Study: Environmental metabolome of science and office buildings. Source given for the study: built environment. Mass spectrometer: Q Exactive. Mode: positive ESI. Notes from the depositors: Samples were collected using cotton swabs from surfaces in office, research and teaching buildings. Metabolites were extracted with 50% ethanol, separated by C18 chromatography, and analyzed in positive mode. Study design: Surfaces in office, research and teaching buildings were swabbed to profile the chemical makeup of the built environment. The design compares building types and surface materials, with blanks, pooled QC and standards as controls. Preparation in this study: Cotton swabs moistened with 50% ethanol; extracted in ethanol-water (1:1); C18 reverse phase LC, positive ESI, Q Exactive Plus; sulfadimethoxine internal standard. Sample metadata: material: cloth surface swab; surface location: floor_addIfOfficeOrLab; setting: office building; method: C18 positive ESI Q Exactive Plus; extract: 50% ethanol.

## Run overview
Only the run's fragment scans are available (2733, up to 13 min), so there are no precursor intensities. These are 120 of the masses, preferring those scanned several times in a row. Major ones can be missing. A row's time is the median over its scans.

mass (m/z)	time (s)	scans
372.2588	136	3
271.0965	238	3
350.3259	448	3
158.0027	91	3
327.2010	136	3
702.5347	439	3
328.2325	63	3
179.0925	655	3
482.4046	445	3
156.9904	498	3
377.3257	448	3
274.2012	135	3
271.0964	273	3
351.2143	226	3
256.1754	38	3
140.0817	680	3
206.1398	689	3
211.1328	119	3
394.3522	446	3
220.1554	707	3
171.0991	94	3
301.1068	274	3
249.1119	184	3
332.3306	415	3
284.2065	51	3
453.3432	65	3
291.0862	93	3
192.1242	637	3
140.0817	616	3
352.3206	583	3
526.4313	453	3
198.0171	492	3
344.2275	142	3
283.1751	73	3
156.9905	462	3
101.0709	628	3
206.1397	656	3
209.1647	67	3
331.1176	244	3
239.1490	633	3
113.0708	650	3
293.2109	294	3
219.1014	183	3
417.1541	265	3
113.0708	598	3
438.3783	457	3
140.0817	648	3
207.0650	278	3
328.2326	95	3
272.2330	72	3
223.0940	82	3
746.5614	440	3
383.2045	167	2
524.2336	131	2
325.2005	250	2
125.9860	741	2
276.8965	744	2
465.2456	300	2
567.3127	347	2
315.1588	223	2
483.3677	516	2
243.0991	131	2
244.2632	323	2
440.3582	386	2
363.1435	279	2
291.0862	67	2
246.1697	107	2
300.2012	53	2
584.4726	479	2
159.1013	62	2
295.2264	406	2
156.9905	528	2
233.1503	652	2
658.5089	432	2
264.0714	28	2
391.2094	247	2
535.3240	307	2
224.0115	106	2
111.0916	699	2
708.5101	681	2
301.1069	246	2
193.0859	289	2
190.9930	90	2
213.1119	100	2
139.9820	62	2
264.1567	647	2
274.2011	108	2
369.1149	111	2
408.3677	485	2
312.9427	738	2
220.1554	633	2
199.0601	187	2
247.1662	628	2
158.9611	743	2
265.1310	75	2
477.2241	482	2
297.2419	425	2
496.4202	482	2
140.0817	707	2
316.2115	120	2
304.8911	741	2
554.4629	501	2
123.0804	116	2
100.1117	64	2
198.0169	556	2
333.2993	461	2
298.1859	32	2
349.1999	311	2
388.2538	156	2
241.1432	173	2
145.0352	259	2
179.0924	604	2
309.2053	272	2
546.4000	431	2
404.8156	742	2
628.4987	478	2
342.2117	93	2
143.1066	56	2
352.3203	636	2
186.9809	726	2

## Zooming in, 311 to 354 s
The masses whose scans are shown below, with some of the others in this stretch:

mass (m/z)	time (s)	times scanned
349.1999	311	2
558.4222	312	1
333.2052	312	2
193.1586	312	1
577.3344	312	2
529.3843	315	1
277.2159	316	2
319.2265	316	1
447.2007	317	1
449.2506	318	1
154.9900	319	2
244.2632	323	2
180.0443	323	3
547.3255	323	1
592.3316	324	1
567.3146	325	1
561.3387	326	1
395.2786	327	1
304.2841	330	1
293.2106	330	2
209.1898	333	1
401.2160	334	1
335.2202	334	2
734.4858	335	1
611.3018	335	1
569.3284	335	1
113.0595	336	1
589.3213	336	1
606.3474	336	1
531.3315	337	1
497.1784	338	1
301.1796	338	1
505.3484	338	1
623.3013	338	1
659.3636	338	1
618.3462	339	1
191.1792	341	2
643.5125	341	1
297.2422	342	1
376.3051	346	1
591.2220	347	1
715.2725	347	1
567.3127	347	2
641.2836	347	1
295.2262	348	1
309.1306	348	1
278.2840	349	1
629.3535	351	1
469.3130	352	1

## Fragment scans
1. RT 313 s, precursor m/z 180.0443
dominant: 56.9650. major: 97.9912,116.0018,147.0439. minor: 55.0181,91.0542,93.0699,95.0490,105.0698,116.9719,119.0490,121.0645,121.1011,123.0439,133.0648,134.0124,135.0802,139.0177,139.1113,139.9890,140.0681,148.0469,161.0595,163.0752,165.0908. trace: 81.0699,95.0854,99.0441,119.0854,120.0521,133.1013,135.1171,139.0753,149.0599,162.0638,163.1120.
By mass alone: 105.0698 C8H9+, 55.0181 C3H3O+.

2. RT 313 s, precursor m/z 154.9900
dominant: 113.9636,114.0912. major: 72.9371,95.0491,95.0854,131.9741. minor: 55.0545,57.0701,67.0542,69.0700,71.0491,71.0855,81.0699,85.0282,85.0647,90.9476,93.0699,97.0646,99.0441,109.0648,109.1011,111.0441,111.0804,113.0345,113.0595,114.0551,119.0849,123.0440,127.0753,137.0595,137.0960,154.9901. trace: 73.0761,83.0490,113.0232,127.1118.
Reads as iron adduct ion (FeC4H7N2O+). This scan alone may not settle the call. Estimated probability 0.94.

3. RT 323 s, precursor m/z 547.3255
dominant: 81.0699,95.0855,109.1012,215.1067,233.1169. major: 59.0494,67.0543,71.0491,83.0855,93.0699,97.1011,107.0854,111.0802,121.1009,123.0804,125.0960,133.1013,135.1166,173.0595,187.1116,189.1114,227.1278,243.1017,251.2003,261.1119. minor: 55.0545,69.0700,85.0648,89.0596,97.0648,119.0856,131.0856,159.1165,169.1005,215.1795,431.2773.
Tentative formulas, best first: C31H47O8+ 0.82. Assuming C31H47O8+: assigned product ions: 233.1169 C14H17O3+, 95.0855 C7H11+.

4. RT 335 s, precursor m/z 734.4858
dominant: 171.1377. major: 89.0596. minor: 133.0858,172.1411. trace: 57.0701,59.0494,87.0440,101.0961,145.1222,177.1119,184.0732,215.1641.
Assigned product ions: 171.1377 C10H19O2+, 133.0858 C6H13O3+, 89.0596 C4H9O2+, 57.0701 C4H9+. Likely CCCCCCCC(=O)OCCOCCOCCOCCOCCOCCOCCOCCOCCOCCOCCOCCOCCO (C34H68O15, [M+NH4]+). Estimated probability 0.71. Likely class: Fatty Acyls.
Structure candidates for C34H68O15 [M+NH4]+, most likely first: 0.71 CCCCCCCC(=O)OCCOCCOCCOCCOCCOCCOCCOCCOCCOCCOCCOCCOCCO; 0.04 CCCCC(CC)C(=O)OCCOCCOCCOCCOCCOCCOCCOCCOCCOCCOCCOCCOCCO; 0.25 something else

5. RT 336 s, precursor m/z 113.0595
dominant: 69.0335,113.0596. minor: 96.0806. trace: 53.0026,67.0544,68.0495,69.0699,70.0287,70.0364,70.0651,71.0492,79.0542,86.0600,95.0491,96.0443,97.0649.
Fragment formulas: 69.0699 C5H9+, 69.0335 C4H5O+. [M+H-H2O]+ of C6H10O3; best candidate, uncertain: (Hydroxyethyl)methacrylate, C=C(C)C(=O)OCCO. Estimated probability 0.67.
Structure candidates for C6H10O3 [M+H-H2O]+, most likely first: 0.67 (Hydroxyethyl)methacrylate, C=C(C)C(=O)OCCO; 0.33 something else

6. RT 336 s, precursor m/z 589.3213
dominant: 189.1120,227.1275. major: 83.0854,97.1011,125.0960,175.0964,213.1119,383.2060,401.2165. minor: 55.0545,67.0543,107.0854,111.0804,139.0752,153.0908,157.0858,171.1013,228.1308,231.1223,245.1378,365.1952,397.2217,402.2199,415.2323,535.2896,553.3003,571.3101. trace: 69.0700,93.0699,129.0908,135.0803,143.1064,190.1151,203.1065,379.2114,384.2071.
Peaks explained: 401.2165 C20H33O8+, 383.2060 C20H31O7+, 227.1275 C12H19O4+, 213.1119 C11H17O4+, 189.1120 C9H17O4+, 125.0960 C8H13O+. Ion formula probably C29H49O12+.

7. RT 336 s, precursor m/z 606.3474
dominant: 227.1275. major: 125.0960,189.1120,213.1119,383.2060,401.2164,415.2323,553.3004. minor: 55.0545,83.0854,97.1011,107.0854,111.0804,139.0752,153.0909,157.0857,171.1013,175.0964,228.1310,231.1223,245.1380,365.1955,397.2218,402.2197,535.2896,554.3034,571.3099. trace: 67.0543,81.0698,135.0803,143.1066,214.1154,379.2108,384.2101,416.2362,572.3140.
Assigned ions: 401.2164 C20H33O8+, 227.1275 C12H19O4+, 213.1119 C11H17O4+, 189.1120 C9H17O4+. Ion formula probably C29H52NO12+.

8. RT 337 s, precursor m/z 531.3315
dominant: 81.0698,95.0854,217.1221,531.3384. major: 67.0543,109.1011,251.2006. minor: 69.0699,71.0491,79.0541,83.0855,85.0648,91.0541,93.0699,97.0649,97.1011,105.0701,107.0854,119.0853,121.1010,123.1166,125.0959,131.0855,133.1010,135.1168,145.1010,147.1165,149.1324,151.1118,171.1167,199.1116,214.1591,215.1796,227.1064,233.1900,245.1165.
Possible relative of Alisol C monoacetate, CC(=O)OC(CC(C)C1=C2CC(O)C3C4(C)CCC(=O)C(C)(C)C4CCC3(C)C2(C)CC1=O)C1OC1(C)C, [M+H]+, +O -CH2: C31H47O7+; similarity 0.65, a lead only. Tentative formulas, best first: C31H47O7+ 0.90. The first would be C31H46O7 as [M+H]+. Assuming C31H47O7+: peaks explained: 217.1221 C14H17O2+, 95.0854 C7H11+, 81.0698 C6H9+, 67.0543 C5H7+.

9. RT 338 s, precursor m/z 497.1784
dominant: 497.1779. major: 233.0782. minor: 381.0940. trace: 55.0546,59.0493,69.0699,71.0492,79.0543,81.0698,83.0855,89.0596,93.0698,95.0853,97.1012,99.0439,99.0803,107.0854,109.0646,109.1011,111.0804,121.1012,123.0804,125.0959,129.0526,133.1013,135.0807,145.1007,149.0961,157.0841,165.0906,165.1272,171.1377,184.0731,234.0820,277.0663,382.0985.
Ion formula probably C25H30NaO9+. This scan alone may not settle the call. Estimated probability 0.79.

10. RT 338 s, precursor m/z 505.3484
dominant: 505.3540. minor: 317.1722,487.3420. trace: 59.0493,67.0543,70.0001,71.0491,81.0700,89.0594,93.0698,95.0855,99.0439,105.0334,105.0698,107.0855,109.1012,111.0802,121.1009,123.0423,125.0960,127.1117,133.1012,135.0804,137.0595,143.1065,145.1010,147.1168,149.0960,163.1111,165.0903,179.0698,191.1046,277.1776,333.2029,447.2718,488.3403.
By mass alone: 125.0960 C8H13O+, 109.1012 C8H13+, 107.0855 C8H11+, 95.0855 C7H11+, 81.0700 C6H9+.

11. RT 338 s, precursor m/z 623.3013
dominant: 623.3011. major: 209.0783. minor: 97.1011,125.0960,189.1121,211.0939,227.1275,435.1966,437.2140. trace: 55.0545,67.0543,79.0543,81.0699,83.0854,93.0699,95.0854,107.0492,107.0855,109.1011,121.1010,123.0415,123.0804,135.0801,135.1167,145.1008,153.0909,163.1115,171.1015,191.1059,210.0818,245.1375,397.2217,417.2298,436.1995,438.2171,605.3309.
Peaks explained: 437.2140 C21H34NaO8+, 227.1275 C12H19O4+, 211.0939 C9H16NaO4+, 209.0783 C9H14NaO4+, 189.1121 C9H17O4+, 125.0960 C8H13O+. Ion formula probably C30H48NaO12+. Estimated probability 0.58.

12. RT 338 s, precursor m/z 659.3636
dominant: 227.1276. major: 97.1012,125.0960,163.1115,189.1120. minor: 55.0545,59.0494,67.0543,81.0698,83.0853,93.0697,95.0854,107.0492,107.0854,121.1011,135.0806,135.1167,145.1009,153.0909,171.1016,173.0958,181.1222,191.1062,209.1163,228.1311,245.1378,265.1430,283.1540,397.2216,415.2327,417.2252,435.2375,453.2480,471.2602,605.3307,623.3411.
Tentative formulas, best first: C33H55O13+ 0.85. The first would be C33H54O13 as [M+H]+. Assuming C33H55O13+: fragments: 227.1276 C12H19O4+, 189.1120 C9H17O4+, 125.0960 C8H13O+. Losses from the precursor: 2 H2O to 623.3411, 3 H2O to 605.3307.

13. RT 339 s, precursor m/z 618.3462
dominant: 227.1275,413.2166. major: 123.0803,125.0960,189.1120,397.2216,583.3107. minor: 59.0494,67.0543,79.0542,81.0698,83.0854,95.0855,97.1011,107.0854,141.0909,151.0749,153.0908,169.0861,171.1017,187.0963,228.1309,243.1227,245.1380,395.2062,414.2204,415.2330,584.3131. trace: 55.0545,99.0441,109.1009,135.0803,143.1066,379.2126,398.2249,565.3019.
Ion formula probably C30H52NO12+. Another ion of the same compound would help confirm this. Estimated probability 0.56.

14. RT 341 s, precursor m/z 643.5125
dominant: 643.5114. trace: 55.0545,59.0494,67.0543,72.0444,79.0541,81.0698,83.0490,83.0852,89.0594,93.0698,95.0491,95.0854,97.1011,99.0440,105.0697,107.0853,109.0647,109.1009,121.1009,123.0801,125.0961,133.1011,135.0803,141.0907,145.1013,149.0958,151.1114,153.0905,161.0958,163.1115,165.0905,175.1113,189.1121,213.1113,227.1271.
By mass alone: 125.0961 C8H13O+, 107.0853 C8H11+, 93.0698 C7H9+, 72.0444 C3H6NO+, 59.0494 C3H7O+.

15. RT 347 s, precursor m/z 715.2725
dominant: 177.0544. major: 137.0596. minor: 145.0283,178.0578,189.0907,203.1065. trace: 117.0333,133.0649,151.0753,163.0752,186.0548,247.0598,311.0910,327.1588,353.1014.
Assigned product ions: 177.0544 C10H9O3+, 137.0596 C8H9O2+. Ion formula probably C40H43O12+. Estimated probability 0.88. Likely class: Dibenzylbutane lignans.

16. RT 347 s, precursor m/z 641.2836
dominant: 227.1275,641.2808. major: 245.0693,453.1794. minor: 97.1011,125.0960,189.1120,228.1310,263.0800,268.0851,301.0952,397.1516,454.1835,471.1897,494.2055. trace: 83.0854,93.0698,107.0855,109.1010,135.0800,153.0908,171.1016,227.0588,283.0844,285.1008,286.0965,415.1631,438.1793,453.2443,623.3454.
By mass alone: 125.0960 C8H13O+, 97.1011 C7H13+.

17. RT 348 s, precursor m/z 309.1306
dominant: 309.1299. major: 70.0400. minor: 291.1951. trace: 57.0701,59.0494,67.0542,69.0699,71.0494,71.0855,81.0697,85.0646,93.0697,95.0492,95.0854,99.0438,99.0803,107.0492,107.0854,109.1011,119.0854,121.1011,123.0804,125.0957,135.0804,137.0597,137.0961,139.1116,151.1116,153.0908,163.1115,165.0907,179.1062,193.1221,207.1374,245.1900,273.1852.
Ion formula probably C14H22NaO6+. This scan alone may not settle the call.

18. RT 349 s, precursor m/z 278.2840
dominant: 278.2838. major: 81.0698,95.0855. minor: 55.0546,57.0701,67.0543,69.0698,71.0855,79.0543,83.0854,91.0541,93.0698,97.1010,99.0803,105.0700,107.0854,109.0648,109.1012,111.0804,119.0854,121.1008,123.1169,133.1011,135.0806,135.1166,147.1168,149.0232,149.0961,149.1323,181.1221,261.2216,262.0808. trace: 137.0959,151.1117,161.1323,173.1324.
Assigned product ions: 95.0855 C7H11+, 81.0698 C6H9+, 67.0543 C5H7+. The ion is C19H36N+. Estimated probability 1.00.

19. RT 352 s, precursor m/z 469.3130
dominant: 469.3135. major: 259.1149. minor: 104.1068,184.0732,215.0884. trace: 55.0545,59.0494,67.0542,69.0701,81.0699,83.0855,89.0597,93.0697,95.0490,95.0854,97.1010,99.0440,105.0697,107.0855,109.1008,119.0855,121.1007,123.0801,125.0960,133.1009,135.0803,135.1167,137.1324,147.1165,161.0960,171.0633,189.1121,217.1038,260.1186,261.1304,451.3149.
Ion formula probably C22H47NO7P+. What was isolated is the M+1 isotope of that ion.

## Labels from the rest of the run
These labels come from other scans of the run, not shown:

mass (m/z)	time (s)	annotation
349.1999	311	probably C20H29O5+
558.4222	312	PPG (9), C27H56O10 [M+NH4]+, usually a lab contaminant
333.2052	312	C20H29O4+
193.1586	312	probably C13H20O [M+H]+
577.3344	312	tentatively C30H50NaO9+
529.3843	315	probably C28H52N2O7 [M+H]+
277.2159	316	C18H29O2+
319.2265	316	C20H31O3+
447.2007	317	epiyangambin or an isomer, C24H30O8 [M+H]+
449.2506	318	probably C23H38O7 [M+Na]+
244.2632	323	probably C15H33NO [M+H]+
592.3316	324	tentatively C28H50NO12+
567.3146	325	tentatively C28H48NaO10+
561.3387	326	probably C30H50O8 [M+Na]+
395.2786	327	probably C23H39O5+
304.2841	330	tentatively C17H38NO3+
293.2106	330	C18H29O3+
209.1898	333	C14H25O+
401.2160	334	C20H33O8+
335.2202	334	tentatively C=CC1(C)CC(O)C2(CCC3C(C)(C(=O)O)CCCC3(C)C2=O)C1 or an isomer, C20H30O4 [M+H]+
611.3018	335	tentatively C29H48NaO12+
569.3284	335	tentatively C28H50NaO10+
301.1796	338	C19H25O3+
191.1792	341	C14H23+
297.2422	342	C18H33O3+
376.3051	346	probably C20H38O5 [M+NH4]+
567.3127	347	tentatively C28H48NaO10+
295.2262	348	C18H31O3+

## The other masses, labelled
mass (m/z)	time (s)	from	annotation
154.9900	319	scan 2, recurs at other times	probably an iron adduct ion (perhaps background, or a peak's tail)
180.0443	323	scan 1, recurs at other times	unlabelled (perhaps background, or a peak's tail)
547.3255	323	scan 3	unlabelled
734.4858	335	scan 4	likely CCCCCCCC(=O)OCCOCCOCCOCCOCCOCCOCCOCCOCCOCCOCCOCCOCCO, C34H68O15 [M+NH4]+, usually a lab contaminant
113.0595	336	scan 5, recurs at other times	tentatively (Hydroxyethyl)methacrylate, C6H10O3 [M+H-H2O]+, usually a lab contaminant (perhaps background, or a peak's tail)
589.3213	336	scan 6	tentatively C29H49O12+
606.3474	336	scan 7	tentatively C29H52NO12+
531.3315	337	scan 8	unlabelled
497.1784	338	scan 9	tentatively C25H30NaO9+
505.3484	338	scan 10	unlabelled
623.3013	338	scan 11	tentatively C30H48NaO12+
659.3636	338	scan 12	unlabelled
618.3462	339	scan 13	tentatively C30H52NO12+
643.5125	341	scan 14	unlabelled
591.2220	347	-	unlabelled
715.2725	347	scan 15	tentatively C40H43O12+
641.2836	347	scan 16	unlabelled
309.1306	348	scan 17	tentatively C14H22NaO6+
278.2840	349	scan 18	C19H36N+
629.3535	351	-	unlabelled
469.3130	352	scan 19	perhaps an isotope peak of C22H47NO7P+